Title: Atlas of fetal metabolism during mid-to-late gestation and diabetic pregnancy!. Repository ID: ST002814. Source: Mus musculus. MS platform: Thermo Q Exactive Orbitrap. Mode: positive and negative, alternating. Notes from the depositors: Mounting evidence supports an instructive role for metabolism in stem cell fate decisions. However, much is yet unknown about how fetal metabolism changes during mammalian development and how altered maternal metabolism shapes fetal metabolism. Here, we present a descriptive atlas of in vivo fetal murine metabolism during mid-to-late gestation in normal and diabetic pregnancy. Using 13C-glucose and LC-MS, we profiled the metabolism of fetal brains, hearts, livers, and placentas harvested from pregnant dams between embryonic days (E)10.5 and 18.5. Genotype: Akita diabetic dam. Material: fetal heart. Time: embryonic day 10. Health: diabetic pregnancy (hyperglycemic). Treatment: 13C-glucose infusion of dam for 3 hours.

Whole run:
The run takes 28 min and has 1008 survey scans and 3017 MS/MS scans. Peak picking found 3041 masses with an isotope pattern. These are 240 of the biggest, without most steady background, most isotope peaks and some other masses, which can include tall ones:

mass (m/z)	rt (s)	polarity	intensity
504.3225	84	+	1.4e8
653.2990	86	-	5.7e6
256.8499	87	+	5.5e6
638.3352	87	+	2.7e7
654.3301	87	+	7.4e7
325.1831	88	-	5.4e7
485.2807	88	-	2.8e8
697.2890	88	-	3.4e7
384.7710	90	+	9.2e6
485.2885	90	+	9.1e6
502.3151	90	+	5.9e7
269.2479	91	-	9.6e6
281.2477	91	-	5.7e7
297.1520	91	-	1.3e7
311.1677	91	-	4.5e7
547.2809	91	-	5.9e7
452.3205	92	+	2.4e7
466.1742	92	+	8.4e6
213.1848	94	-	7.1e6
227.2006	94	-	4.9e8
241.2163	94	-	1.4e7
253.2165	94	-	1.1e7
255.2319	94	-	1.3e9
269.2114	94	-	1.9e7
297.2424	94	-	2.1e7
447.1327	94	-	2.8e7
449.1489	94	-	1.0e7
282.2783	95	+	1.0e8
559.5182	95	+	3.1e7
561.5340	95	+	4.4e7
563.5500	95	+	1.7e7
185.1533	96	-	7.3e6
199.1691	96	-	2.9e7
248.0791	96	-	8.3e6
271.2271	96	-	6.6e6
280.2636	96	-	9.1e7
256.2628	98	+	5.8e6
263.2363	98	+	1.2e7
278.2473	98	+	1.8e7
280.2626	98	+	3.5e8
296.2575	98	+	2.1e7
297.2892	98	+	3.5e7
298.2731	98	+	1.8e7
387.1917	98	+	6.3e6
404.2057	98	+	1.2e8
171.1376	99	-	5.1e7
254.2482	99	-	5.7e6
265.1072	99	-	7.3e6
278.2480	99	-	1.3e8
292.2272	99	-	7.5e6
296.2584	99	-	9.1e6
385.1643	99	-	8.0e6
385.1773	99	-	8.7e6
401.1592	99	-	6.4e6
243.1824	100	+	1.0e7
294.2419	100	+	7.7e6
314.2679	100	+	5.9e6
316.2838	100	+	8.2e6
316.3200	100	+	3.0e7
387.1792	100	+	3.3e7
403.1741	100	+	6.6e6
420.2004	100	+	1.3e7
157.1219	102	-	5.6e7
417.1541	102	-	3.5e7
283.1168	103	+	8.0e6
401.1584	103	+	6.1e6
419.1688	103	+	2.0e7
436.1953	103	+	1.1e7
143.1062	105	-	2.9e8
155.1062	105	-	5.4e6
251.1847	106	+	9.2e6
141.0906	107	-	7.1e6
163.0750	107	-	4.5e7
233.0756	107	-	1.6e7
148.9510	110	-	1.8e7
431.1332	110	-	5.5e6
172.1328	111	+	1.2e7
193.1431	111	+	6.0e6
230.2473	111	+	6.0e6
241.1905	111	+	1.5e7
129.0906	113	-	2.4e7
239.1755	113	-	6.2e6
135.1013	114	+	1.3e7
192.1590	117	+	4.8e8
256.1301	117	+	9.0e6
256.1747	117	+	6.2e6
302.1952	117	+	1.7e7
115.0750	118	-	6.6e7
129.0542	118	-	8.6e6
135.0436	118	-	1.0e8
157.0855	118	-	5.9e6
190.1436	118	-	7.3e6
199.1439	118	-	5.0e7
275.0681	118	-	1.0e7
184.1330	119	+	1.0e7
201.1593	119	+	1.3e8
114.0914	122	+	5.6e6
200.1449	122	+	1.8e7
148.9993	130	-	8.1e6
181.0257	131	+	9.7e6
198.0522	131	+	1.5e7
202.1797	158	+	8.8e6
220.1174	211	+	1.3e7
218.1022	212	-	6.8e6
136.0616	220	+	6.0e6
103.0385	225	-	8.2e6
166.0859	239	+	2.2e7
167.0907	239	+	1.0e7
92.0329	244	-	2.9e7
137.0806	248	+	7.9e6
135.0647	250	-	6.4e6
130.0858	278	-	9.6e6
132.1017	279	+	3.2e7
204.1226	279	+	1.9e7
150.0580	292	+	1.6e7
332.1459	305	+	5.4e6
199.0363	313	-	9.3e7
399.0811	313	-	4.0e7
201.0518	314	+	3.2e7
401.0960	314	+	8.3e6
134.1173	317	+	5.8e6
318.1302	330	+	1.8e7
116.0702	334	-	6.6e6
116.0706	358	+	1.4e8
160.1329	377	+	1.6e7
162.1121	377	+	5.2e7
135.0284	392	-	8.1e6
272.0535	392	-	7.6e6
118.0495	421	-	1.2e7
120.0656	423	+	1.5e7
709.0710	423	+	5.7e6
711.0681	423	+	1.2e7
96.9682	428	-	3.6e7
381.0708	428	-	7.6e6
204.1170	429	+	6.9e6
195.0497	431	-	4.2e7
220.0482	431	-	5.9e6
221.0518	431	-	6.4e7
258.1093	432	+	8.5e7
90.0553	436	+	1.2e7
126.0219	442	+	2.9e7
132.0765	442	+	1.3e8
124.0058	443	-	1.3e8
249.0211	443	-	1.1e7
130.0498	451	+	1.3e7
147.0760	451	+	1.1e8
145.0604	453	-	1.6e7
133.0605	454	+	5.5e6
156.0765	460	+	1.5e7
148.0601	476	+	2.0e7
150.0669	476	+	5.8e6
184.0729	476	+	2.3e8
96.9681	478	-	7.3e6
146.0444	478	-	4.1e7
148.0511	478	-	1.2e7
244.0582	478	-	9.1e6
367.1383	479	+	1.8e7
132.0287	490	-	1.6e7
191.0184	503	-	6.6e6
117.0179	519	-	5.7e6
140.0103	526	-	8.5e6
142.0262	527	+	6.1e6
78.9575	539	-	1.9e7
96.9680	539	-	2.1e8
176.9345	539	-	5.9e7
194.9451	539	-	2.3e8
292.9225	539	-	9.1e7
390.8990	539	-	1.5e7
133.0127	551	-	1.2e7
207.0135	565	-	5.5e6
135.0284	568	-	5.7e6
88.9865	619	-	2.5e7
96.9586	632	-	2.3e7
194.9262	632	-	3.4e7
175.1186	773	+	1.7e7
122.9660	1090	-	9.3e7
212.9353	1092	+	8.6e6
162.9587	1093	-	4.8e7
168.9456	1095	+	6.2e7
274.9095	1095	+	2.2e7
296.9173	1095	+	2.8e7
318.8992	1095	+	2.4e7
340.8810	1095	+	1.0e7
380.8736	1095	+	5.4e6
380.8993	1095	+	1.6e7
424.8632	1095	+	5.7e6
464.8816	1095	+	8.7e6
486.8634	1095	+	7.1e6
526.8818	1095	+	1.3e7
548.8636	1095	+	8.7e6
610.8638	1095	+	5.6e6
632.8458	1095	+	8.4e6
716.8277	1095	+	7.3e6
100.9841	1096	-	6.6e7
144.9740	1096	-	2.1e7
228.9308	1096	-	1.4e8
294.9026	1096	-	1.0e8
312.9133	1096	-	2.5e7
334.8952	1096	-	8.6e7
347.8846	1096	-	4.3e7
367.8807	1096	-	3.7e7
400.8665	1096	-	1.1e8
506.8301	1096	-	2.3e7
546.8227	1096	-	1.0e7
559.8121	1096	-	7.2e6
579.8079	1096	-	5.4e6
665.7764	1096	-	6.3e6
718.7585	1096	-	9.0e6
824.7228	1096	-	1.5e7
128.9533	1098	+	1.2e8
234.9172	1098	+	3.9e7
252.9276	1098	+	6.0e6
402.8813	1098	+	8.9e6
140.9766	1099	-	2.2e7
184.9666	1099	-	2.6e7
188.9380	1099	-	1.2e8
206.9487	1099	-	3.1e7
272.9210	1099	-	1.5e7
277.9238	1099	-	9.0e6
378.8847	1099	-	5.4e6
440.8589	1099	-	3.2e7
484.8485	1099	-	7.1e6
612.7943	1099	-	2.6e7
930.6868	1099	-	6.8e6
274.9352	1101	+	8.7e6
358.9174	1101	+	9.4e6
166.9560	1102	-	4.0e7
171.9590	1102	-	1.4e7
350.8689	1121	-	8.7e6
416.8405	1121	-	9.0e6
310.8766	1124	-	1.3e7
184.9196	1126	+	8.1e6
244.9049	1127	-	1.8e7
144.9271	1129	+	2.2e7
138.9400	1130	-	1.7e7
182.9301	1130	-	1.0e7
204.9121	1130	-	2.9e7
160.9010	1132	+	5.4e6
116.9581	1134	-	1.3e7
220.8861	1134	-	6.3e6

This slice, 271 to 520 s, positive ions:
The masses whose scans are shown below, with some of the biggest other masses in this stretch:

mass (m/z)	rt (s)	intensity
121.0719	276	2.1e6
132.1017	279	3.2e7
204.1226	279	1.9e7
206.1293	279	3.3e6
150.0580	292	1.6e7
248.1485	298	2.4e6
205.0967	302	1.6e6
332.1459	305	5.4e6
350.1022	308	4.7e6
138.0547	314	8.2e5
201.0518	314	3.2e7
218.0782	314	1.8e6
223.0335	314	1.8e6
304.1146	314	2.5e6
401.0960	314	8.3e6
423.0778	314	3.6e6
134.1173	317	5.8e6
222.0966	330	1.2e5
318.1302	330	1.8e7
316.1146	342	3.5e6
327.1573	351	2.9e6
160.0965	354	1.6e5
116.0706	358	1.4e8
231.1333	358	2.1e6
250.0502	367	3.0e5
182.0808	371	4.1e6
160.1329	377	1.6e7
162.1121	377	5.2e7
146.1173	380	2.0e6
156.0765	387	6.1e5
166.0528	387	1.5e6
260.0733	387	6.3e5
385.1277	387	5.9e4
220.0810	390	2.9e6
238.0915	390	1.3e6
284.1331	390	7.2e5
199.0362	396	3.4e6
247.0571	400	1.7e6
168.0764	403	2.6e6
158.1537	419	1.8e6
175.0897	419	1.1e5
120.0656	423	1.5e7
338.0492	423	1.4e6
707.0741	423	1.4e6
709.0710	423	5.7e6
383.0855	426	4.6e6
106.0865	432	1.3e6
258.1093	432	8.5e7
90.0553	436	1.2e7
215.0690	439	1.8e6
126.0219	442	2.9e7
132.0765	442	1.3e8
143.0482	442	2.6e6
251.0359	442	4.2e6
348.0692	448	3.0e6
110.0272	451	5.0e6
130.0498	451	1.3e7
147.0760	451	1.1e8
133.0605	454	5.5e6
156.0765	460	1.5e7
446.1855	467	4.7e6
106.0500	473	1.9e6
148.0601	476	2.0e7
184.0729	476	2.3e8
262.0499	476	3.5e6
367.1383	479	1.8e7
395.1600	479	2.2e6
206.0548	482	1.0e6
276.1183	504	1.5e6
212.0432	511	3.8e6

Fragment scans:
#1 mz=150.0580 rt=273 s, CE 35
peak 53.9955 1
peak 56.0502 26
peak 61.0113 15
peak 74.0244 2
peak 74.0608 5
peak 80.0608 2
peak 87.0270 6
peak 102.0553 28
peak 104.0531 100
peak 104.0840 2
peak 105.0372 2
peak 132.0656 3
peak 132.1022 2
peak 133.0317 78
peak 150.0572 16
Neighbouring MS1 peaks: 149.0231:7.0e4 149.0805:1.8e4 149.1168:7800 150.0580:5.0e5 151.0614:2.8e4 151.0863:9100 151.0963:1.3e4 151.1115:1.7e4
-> Level 2: Methionine | C5H11NO2S | [M+H]+ | CSCCC(N)C(=O)O.
Fragment ions:
150.0572 = C5H12NO2S+ (precursor)
133.0317 = C5H9O2S+ (loss of NH3)
104.0531 = C4H10NS+ (loss of CH2O2)
102.0553 = C4H8NO2+ (loss of CH4S)
87.0270 = C4H7S+ (loss of CH5NO2)
74.0608 = C3H8NO+ (loss of C2H4OS)
74.0244 = C2H4NO2+ (loss of C3H8S)
61.0113 = C2H5S+ (loss of C3H7NO2)
56.0502 = C3H6N+ (loss of C2H6O2S)

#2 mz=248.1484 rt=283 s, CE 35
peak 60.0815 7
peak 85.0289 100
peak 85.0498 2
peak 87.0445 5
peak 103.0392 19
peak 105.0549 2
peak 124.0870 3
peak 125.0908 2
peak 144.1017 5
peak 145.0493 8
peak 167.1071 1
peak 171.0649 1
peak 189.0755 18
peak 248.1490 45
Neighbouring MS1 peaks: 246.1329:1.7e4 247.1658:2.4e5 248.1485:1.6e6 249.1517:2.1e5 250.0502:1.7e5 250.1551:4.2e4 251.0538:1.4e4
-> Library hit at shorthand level: CAR 4:0;O | C11H21NO5 | [M+H]+. The places of the oxygens and of any double bond are not determined.
Fragment ions:
248.1490 = C11H22NO5+ (precursor)
189.0755 = C8H13O5+ (loss of C3H9N)
144.1017 = C7H14NO2+
103.0392 = C4H7O3+
85.0289 = C4H5O2+
60.0815 = C3H10N+

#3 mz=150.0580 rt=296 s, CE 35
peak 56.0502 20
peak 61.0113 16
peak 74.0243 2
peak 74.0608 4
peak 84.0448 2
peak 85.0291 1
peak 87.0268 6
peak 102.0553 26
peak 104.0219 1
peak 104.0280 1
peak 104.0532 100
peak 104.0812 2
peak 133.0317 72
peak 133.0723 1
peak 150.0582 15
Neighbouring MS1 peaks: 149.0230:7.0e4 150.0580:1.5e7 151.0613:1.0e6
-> Methionine, C5H11NO2S, [M+H]+, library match (level 2). SMILES CSCCC(N)C(=O)O.
Fragment ions:
150.0582 = C5H12NO2S+ (precursor)
133.0317 = C5H9O2S+ (loss of NH3)
104.0532 = C4H10NS+ (loss of CH2O2)
102.0553 = C4H8NO2+ (loss of CH4S)
87.0268 = C4H7S+ (loss of CH5NO2)
85.0291 = C4H5O2+
74.0608 = C3H8NO+ (loss of C2H4OS)
74.0243 = C2H4NO2+ (loss of C3H8S)
61.0113 = C2H5S+ (loss of C3H7NO2)
56.0502 = C3H6N+ (loss of C2H6O2S)

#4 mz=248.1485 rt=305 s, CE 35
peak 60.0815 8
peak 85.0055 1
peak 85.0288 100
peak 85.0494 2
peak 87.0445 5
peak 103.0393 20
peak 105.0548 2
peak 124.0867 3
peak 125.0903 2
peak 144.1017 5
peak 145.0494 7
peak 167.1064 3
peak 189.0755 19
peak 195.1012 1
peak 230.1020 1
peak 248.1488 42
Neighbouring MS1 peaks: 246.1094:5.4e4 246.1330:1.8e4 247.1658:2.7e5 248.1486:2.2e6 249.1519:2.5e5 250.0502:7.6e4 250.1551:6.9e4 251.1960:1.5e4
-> [M+H]+ of CAR 4:0;O, C11H21NO5; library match, given at the level the spectrum supports.
Fragment ions:
248.1488 = C11H22NO5+ (precursor)
189.0755 = C8H13O5+ (loss of C3H9N)
144.1017 = C7H14NO2+
103.0393 = C4H7O3+
85.0288 = C4H5O2+
60.0815 = C3H10N+

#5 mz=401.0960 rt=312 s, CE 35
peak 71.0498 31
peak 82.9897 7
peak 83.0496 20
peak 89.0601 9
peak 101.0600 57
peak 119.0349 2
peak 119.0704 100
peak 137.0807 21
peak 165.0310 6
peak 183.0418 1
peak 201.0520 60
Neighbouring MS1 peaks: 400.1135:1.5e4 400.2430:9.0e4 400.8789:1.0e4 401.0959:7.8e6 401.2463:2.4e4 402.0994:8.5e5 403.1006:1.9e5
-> The ion is C10H27O12P2+.
Fragment ions:
201.0520 = C5H14O6P+
165.0310 = C5H10O4P+
137.0807 = C5H13O4+
119.0704 = C5H11O3+
101.0600 = C5H9O2+
89.0601 = C4H9O2+
83.0496 = C5H7O+
82.9897 = H4O3P+
71.0498 = C4H7O+

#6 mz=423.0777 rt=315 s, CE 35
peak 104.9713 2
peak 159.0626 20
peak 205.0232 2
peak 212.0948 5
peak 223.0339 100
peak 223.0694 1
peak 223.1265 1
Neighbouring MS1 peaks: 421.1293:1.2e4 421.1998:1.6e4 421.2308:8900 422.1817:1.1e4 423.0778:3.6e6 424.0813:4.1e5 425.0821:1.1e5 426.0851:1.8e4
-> Tentatively OCC(CO)(CO)COP(O)O (C5H13O6P, [2M+Na]+). Another ion of the same compound would help confirm this.
Fragment ions:
223.0339 = C5H13NaO6P+
159.0626 = C5H12NaO4+

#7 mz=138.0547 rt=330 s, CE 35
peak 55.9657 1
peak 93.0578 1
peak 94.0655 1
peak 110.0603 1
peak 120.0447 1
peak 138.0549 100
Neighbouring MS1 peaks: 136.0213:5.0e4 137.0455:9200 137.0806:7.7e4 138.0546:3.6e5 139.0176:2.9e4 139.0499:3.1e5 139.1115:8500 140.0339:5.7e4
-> The ion is C7H8NO2+. May be an in-source fragment.
Fragment ions:
138.0549 = C7H8NO2+ (precursor)
120.0447 = C7H6NO+ (loss of H2O)
110.0603 = C6H8NO+ (loss of CO)
94.0655 = C6H8N+ (loss of CO2)
93.0578 = C6H7N+•

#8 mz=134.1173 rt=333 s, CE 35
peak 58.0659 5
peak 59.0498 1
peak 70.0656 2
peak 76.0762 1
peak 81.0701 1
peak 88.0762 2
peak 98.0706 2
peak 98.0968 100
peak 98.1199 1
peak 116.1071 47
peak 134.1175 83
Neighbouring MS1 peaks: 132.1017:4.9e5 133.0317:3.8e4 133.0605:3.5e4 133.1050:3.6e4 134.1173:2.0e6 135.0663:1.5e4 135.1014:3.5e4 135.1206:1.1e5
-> [M+H]+ of Diisopropanolamine (C6H15NO2); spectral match. CC(O)CNCC(C)O.
Fragment ions:
134.1175 = C6H16NO2+ (precursor)
116.1071 = C6H14NO+ (loss of H2O)
98.0968 = C6H12N+ (loss of 2 H2O)
81.0701 = C6H9+ (loss of 2 H2O + NH3)
70.0656 = C4H8N+
59.0498 = C3H7O+ (loss of C3H9NO)
58.0659 = C3H8N+ (loss of C3H8O2)

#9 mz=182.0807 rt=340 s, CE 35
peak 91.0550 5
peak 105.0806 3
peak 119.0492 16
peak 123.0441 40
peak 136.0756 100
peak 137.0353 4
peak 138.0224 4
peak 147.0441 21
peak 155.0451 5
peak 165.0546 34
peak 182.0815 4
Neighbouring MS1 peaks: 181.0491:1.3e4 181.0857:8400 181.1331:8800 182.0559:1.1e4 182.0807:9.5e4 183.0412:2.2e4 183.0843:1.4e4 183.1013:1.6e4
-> Best structure, with high confidence: Tyrosine, NC(Cc1ccc(O)cc1)C(=O)O (C9H11NO3, [M+H]+).
Fragment ions:
182.0815 = C9H12NO3+ (precursor)
165.0546 = C9H9O3+ (loss of NH3)
147.0441 = C9H7O2+ (loss of H2O + NH3)
136.0756 = C8H10NO+ tyrosine immonium
123.0441 = C7H7O2+ (loss of C2H5NO)
119.0492 = C8H7O+ (loss of CH5NO2)
91.0550 = C7H7+ benzyl/tropylium
Structure candidates for C9H11NO3 [M+H]+, most likely first:
Tyrosine, NC(Cc1ccc(O)cc1)C(=O)O 0.91
other 0.09

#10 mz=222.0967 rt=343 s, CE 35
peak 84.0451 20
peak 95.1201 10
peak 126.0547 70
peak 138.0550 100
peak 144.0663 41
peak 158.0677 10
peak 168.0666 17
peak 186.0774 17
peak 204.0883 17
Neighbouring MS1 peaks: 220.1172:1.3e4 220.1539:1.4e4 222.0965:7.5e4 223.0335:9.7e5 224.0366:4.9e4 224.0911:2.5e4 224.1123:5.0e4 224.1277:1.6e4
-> Putatively N-acetylglucosamine (C8H15NO6, [M+H]+): CC(O)=NC1C(O)OC(CO)C(O)C1O The spectrum does not separate it from N-Acetyl-D-Mannosamine (CC(O)=NC(C=O)C(O)C(O)C(O)CO).
Fragment ions:
186.0774 = C8H12NO4+ (loss of 2 H2O)
168.0666 = C8H10NO3+ (loss of 3 H2O)
144.0663 = C6H10NO3+ (loss of C2H6O3)
138.0550 = C7H8NO2+
126.0547 = C6H8NO2+
84.0451 = C4H6NO+

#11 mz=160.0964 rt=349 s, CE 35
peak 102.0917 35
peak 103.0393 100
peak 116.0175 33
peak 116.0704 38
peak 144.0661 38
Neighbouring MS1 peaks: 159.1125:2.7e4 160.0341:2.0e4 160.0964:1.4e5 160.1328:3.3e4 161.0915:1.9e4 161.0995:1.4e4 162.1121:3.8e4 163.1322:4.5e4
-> The ion is C7H14NO3+.
Fragment ions:
144.0661 = C6H10NO3+ (loss of CH4)
116.0704 = C5H10NO2+ (loss of C2H4O)
103.0393 = C4H7O3+ (loss of C3H7N)
102.0917 = C5H12NO+ (loss of C2H2O2)

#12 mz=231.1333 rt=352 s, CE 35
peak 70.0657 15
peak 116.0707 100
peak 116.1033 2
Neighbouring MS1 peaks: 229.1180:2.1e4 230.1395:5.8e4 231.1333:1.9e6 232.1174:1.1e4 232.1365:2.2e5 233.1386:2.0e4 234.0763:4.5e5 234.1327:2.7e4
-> The ion is C10H19N2O4+. Likely class: Carboxylic acids and derivatives.
Fragment ions:
116.0707 = C5H10NO2+
70.0657 = C4H8N+

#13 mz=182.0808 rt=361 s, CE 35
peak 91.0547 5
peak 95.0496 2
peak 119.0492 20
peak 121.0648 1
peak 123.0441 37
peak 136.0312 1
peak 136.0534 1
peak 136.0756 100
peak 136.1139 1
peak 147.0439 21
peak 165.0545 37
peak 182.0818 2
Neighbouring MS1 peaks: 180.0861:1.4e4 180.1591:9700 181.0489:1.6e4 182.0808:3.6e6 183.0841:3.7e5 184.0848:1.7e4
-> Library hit: Tyrosine; C9H11NO3; [M+H]+; NC(Cc1ccc(O)cc1)C(=O)O.
Fragment ions:
182.0818 = C9H12NO3+ (precursor)
165.0545 = C9H9O3+ (loss of NH3)
147.0439 = C9H7O2+ (loss of H2O + NH3)
136.0756 = C8H10NO+ (loss of CH2O2)
123.0441 = C7H7O2+ (loss of C2H5NO)
121.0648 = C8H9O+ (loss of CH3NO2)
119.0492 = C8H7O+ (loss of CH5NO2)
95.0496 = C6H7O+ (loss of C3H5NO2)
91.0547 = C7H7+ (loss of C2H5NO3)

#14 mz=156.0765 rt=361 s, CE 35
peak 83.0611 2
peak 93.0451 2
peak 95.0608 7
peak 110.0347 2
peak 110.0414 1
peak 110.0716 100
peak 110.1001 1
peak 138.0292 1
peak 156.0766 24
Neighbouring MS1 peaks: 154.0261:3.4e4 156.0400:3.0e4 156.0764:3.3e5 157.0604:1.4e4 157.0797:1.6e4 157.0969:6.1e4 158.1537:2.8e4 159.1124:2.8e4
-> Best structure, with high confidence: histidine, NC(Cc1c[nH]cn1)C(=O)O (C6H9N3O2, [M+H]+).
Fragment ions:
156.0766 = C6H10N3O2+ (precursor)
110.0716 = C5H8N3+ histidine immonium
95.0608 = C5H7N2+ (loss of CH3NO2)
Structure candidates for C6H9N3O2 [M+H]+, most likely first:
histidine, NC(Cc1c[nH]cn1)C(=O)O 0.90
other 0.10

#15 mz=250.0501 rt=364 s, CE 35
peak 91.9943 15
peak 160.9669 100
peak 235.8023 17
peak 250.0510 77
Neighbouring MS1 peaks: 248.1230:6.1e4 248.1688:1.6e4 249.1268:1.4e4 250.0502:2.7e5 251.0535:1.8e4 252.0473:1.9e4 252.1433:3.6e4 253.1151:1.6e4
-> The ion is C7H17KNO4S+. Another ion of the same compound would help confirm this.
Fragment ions:
250.0510 = C7H17KNO4S+ (precursor)
160.9669 = C3H6KO3S+ (loss of C4H11NO)

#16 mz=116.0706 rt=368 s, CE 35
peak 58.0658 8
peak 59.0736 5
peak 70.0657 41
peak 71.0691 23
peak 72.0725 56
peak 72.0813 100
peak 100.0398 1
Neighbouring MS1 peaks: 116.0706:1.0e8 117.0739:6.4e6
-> Tentatively Proline, O=C(O)C1CCCN1 (C5H9NO2, [M+H]+).
Fragment ions:
72.0813 = C4H10N+ (loss of CO2)
70.0657 = C4H8N+ (loss of CH2O2)
58.0658 = C3H8N+ (loss of C2H2O2)
Structure candidates for C5H9NO2 [M+H]+, most likely first:
Proline, O=C(O)C1CCCN1 0.61
other 0.39

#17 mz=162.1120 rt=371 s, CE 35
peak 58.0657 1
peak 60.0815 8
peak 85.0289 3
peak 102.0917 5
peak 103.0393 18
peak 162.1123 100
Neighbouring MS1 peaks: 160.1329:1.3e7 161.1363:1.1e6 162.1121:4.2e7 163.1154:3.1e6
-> The ion is C7H16NO3+.
Fragment ions:
162.1123 = C7H16NO3+ (precursor)
103.0393 = C4H7O3+ (loss of C3H9N)
102.0917 = C5H12NO+ (loss of C2H4O2)
85.0289 = C4H5O2+
60.0815 = C3H10N+

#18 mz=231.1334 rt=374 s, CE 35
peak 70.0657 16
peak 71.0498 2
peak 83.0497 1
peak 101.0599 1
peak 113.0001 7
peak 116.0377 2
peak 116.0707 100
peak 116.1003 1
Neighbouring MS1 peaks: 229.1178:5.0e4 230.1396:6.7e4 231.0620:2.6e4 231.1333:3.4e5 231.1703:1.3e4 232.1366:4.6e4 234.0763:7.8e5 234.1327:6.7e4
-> Elutes with scan 16, and together they fit one molecule, C5H9NO2, as [M+H]+ there and [2M+H]+ here. So this ion is probably C10H19N2O4+.
Fragment ions:
116.0707 = C5H10NO2+
70.0657 = C4H8N+

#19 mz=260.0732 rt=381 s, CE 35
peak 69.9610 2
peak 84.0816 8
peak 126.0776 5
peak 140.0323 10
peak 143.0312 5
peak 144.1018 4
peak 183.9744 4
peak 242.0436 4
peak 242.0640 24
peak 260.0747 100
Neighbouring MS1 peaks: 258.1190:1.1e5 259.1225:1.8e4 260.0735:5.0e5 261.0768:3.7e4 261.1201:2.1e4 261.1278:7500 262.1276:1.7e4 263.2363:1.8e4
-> Ion C8H15NNaO7+, likely [M+Na]+ of C8H15NO7; structure open.
Fragment ions:
260.0747 = C8H15NNaO7+ (precursor)
242.0640 = C8H13NNaO6+ (loss of H2O)
143.0312 = C4H8NaO4+
140.0323 = C4H7NNaO3+
84.0816 = C5H10N+
Structure candidates for C8H15NO7 [M+Na]+, most likely first:
N-glycolyl-mannosamine, O=CC(NC(=O)CO)C(O)C(O)C(O)CO 0.06
O=C(CO)NC1C(O)OC(CO)C(O)C1O 0.05
O=CC(NCC(=O)O)C(O)C(O)C(O)CO 0.05
N-acetyl-glucosaminic acid, CC(=O)NC(C(=O)O)C(O)C(O)C(O)CO 0.04
other 0.80

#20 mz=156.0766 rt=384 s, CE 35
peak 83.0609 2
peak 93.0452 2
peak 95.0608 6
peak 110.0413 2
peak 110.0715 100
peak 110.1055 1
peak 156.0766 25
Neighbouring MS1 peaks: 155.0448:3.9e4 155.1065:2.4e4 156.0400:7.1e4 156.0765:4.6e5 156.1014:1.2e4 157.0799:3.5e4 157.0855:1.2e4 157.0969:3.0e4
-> Best structure, with high confidence: histidine, NC(Cc1c[nH]cn1)C(=O)O (C6H9N3O2, [M+H]+).
Fragment ions:
156.0766 = C6H10N3O2+ (precursor)
110.0715 = C5H8N3+ histidine immonium
95.0608 = C5H7N2+ (loss of CH3NO2)
Structure candidates for C6H9N3O2 [M+H]+, most likely first:
histidine, NC(Cc1c[nH]cn1)C(=O)O 0.91
other 0.09

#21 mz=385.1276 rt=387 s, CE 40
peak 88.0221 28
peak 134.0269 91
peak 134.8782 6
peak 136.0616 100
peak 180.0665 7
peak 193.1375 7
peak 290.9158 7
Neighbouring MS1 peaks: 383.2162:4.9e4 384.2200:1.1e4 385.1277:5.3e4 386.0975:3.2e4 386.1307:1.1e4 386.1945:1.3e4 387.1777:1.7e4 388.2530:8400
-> Best structure, with high confidence: S-adenosylhomocysteine, Nc1ncnc2c1ncn2C1OC(CSCCC(N)C(=O)O)C(O)C1O (C14H20N6O5S, [M+H]+).
Fragment ions:
180.0665 = C9H10NO3+
136.0616 = C5H6N5+ protonated adenine
134.0269 = C4H8NO2S+ (*SCCC(N)C(=O)O)
88.0221 = C3H6NS+
Structure candidates for C14H20N6O5S [M+H]+, most likely first:
S-adenosylhomocysteine, Nc1ncnc2c1ncn2C1OC(CSCCC(N)C(=O)O)C(O)C1O 0.91
other 0.09

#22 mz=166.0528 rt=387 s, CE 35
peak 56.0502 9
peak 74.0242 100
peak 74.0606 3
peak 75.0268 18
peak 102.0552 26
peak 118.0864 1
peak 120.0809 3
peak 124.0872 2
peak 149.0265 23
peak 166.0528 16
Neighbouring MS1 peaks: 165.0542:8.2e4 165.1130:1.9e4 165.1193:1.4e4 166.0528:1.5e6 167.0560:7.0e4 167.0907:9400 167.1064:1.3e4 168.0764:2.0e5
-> Level 2: Methionine sulfoxide | C5H11NO3S | [M+H]+ | CS(=O)CCC(N)C(=O)O.
Fragment ions:
166.0528 = C5H12NO3S+ (precursor)
149.0265 = C5H9O3S+ (loss of NH3)
102.0552 = C4H8NO2+ (*CCC(N)C(=O)O)
74.0606 = C3H8NO+ (loss of C2H4O2S)
74.0242 = C2H4NO2+ (loss of C3H8OS)
56.0502 = C3H6N+

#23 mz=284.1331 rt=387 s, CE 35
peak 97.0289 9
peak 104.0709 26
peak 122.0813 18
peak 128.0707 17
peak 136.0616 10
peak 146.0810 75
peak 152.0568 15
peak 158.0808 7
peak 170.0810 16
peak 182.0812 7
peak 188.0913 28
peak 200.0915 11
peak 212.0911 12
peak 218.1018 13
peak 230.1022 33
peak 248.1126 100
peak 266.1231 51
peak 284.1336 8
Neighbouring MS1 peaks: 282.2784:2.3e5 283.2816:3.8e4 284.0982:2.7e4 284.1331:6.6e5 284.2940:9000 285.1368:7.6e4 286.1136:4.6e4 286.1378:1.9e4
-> Level 3: C10H21NO8 | [M+H]+ | O=CC(NCC(O)C(O)CO)C(O)C(O)C(O)CO or isomer.
Fragment ions:
284.1336 = C10H22NO8+ (precursor)
266.1231 = C10H20NO7+ (loss of H2O)
248.1126 = C10H18NO6+ (loss of 2 H2O)
230.1022 = C10H16NO5+ (loss of 3 H2O)
218.1018 = C9H16NO5+
212.0911 = C10H14NO4+
200.0915 = C9H14NO4+
188.0913 = C8H14NO4+
182.0812 = C9H12NO3+
170.0810 = C8H12NO3+
158.0808 = C7H12NO3+
146.0810 = C6H12NO3+
128.0707 = C6H10NO2+
122.0813 = C4H12NO3+
104.0709 = C4H10NO2+
97.0289 = C5H5O2+

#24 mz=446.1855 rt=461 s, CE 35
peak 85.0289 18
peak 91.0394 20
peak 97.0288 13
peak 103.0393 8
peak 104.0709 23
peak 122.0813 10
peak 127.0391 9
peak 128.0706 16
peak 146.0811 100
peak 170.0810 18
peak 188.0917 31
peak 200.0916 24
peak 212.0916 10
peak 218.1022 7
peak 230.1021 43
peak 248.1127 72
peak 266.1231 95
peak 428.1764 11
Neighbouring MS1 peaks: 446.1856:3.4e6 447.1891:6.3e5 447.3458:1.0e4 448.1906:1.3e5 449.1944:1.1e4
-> Ion C16H32NO13+, likely [M+H]+ of C16H31NO13; structure open. Likely class: Organooxygen compounds.
Fragment ions:
428.1764 = C16H30NO12+ (loss of H2O)
266.1231 = C10H20NO7+
248.1127 = C10H18NO6+
230.1021 = C10H16NO5+
218.1022 = C9H16NO5+
212.0916 = C10H14NO4+
200.0916 = C9H14NO4+
188.0917 = C8H14NO4+
170.0810 = C8H12NO3+
146.0811 = C6H12NO3+
128.0706 = C6H10NO2+
127.0391 = C6H7O3+
122.0813 = C4H12NO3+
104.0709 = C4H10NO2+
103.0393 = C4H7O3+
97.0288 = C5H5O2+
91.0394 = C3H7O3+
85.0289 = C4H5O2+

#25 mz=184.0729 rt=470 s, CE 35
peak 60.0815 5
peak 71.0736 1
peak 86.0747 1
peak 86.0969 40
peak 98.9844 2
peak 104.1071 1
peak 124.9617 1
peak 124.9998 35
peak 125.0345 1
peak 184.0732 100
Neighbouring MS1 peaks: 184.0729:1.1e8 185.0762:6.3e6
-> The ion is C5H15NO4P+.
Fragment ions:
184.0732 = C5H15NO4P+ (precursor)
124.9998 = C2H6O4P+ (loss of C3H9N)
98.9844 = H4O4P+ (loss of C5H11N)
86.0969 = C5H12N+ (loss of H3PO4)
60.0815 = C3H10N+

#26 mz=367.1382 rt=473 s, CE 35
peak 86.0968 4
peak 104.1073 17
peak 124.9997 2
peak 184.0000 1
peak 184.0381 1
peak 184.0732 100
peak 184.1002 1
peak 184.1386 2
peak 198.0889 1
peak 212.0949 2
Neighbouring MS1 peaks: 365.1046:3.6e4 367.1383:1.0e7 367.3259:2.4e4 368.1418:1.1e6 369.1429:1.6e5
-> The ion is C10H29N2O8P2+. Another ion of the same compound would help confirm this.
Fragment ions:
184.0732 = C5H15NO4P+
104.1073 = C5H14NO+

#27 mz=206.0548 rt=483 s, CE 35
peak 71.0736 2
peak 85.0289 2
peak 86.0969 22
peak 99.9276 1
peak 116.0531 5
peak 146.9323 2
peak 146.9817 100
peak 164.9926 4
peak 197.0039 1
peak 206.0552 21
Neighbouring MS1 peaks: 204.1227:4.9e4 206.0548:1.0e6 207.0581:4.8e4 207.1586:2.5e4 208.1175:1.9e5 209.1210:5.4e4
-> [M+Na]+ of C5H14NO4P, probably Phosphocholine, C[N+](C)(C)CCOP(=O)([O-])O.
Fragment ions:
206.0552 = C5H14NNaO4P+ (precursor)
146.9817 = C2H5NaO4P+ (loss of C3H9N)
86.0969 = C5H12N+
Structure candidates for C5H14NO4P [M+Na]+, most likely first:
Phosphocholine, C[N+](C)(C)CCOP(=O)([O-])O 0.89
other 0.11

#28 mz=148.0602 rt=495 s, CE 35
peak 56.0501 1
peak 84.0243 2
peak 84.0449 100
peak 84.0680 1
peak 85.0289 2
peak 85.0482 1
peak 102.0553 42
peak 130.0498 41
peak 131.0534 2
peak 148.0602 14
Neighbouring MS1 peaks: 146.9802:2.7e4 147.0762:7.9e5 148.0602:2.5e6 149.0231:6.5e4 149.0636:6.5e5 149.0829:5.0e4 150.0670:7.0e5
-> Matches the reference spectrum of glutamic acid. Formula C5H9NO4, ion [M+H]+, structure O=C(O)C(N)CCC(=O)O.
Fragment ions:
148.0602 = C5H10NO4+ (precursor)
130.0498 = C5H8NO3+ (loss of H2O)
102.0553 = C4H8NO2+ (loss of CH2O2)
85.0289 = C4H5O2+ (loss of CH5NO2)
84.0449 = C4H6NO+ (loss of CH2O2 + H2O)
56.0501 = C3H6N+ (loss of C2H4O4)

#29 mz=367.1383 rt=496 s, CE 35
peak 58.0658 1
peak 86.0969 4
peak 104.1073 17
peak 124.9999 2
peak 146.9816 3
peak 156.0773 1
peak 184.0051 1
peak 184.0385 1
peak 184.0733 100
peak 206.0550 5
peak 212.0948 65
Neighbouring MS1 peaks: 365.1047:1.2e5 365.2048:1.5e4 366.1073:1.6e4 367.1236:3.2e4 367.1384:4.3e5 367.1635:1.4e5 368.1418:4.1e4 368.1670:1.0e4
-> This mass peaks at the same time as that of scan 27, and the two masses fit one molecule, C5H14NO4P, as [M+Na]+ there and [2M+H]+ here. So this ion is probably C10H29N2O8P2+.
Fragment ions:
184.0733 = C5H15NO4P+
104.1073 = C5H14NO+
86.0969 = C5H12N+

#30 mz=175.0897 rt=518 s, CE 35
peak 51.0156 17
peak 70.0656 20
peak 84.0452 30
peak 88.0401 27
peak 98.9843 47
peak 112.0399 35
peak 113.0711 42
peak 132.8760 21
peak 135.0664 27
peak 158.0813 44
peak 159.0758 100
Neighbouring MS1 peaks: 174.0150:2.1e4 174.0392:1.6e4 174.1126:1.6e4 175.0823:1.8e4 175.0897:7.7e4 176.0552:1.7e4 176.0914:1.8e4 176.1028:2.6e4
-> Small ions: 113.0711 C5H9N2O+, 84.0452 C4H6NO+, 70.0656 C4H8N+. Often a marker: 84.0452 (glutamate or glutamine fragment), 70.0656 (proline immonium); isomers are possible.

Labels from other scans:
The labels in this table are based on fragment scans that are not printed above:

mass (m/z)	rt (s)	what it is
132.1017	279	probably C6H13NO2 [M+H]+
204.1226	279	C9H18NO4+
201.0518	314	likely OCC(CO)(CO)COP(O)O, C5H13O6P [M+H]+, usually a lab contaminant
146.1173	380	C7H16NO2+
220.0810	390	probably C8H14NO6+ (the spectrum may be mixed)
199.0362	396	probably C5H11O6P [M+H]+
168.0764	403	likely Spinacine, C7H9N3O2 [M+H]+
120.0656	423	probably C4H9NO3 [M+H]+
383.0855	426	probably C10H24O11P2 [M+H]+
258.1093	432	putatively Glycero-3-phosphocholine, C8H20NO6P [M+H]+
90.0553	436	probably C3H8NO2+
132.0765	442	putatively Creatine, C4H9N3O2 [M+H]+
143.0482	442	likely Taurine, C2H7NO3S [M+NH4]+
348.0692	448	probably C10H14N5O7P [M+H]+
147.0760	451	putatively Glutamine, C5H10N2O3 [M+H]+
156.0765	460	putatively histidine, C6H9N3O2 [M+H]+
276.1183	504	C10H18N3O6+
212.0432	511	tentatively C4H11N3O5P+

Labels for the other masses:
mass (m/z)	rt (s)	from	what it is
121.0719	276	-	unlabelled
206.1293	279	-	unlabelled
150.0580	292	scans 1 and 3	putatively Methionine, C5H11NO2S [M+H]+
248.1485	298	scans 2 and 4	putatively CAR 4:0;O, C11H21NO5 [M+H]+
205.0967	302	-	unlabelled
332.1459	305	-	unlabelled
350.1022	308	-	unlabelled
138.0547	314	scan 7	C7H8NO2+
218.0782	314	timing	probably [M+NH4]+ of the molecule that gives 201.0518 (likely OCC(CO)(CO)COP(O)O), usually a lab contaminant
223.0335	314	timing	probably [M+Na]+ of the molecule that gives 201.0518 (likely OCC(CO)(CO)COP(O)O), usually a lab contaminant
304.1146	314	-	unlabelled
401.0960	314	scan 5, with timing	probably [2M+H]+ of the molecule that gives 201.0518 (likely OCC(CO)(CO)COP(O)O), usually a lab contaminant
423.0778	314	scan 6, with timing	probably [2M+Na]+ of the molecule that gives 201.0518 (likely OCC(CO)(CO)COP(O)O), usually a lab contaminant
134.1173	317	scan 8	putatively Diisopropanolamine, C6H15NO2 [M+H]+, usually a lab contaminant
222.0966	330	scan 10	putatively N-acetylglucosamine or an isomer, C8H15NO6 [M+H]+
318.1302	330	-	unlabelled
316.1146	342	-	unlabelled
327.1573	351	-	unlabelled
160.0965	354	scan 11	C7H14NO3+
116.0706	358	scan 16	tentatively Proline, C5H9NO2 [M+H]+
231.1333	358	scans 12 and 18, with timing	probably [2M+H]+ of the molecule that gives 116.0706 (tentatively Proline)
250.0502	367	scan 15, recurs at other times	probably C7H17KNO4S+ (perhaps background, or a peak's tail)
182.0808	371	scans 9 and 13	Tyrosine, C9H11NO3 [M+H]+
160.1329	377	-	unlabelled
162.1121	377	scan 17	C7H16NO3+
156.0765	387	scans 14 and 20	histidine, C6H9N3O2 [M+H]+
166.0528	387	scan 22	putatively Methionine sulfoxide, C5H11NO3S [M+H]+
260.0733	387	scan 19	probably C8H15NO7 [M+Na]+
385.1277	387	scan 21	S-adenosylhomocysteine, C14H20N6O5S [M+H]+
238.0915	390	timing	probably [M+H]+ of the molecule that gives 260.0733 (C8H15NO7)
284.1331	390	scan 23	tentatively O=CC(NCC(O)C(O)CO)C(O)C(O)C(O)CO or an isomer, C10H21NO8 [M+H]+
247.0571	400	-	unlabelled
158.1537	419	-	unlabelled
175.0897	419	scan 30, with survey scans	probably an isotope peak of 173.0918
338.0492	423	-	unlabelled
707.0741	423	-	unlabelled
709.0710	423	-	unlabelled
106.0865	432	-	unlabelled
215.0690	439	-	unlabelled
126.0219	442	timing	probably [M+H]+ of the molecule that gives 143.0482 (likely Taurine)
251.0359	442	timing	probably [2M+H]+ of the molecule that gives 143.0482 (likely Taurine)
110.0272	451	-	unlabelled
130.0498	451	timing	probably [M+H-NH3]+ of the molecule that gives 147.0760 (putatively Glutamine)
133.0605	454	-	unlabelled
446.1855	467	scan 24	probably C16H31NO13 [M+H]+
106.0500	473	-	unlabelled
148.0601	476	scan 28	putatively glutamic acid, C5H9NO4 [M+H]+
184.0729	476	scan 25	C5H15NO4P+
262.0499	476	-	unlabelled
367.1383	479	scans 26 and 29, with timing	probably [2M+H]+ of the molecule that gives 206.0548 (likely Phosphocholine)
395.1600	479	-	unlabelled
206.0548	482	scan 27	likely Phosphocholine, C5H14NO4P [M+Na]+

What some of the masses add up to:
- At 314 s, 5 masses probably come from one molecule, likely OCC(CO)(CO)COP(O)O (C5H13O6P), usually a lab contaminant: 201.0518 [M+H]+, 223.0335 [M+Na]+, 218.0782 [M+NH4]+, 401.0960 [2M+H]+ and 423.0778 [2M+Na]+.
- At 358 s, 2 masses probably come from one molecule, tentatively Proline (C5H9NO2): 116.0706 [M+H]+ and 231.1333 [2M+H]+.
- At 387 s, 2 masses probably come from one molecule, C8H15NO7: 260.0733 [M+Na]+ and 238.0915 [M+H]+.
- At 442 s, 3 masses probably come from one molecule, likely Taurine (C2H7NO3S): 143.0482 [M+NH4]+, 126.0219 [M+H]+ and 251.0359 [2M+H]+.
- At 451 s, 2 masses probably come from one molecule, putatively Glutamine (C5H10N2O3): 147.0760 [M+H]+ and 130.0498 [M+H-NH3]+.
- At 482 s, 2 masses probably come from one molecule, likely Phosphocholine (C5H14NO4P): 206.0548 [M+Na]+ and 367.1383 [2M+H]+.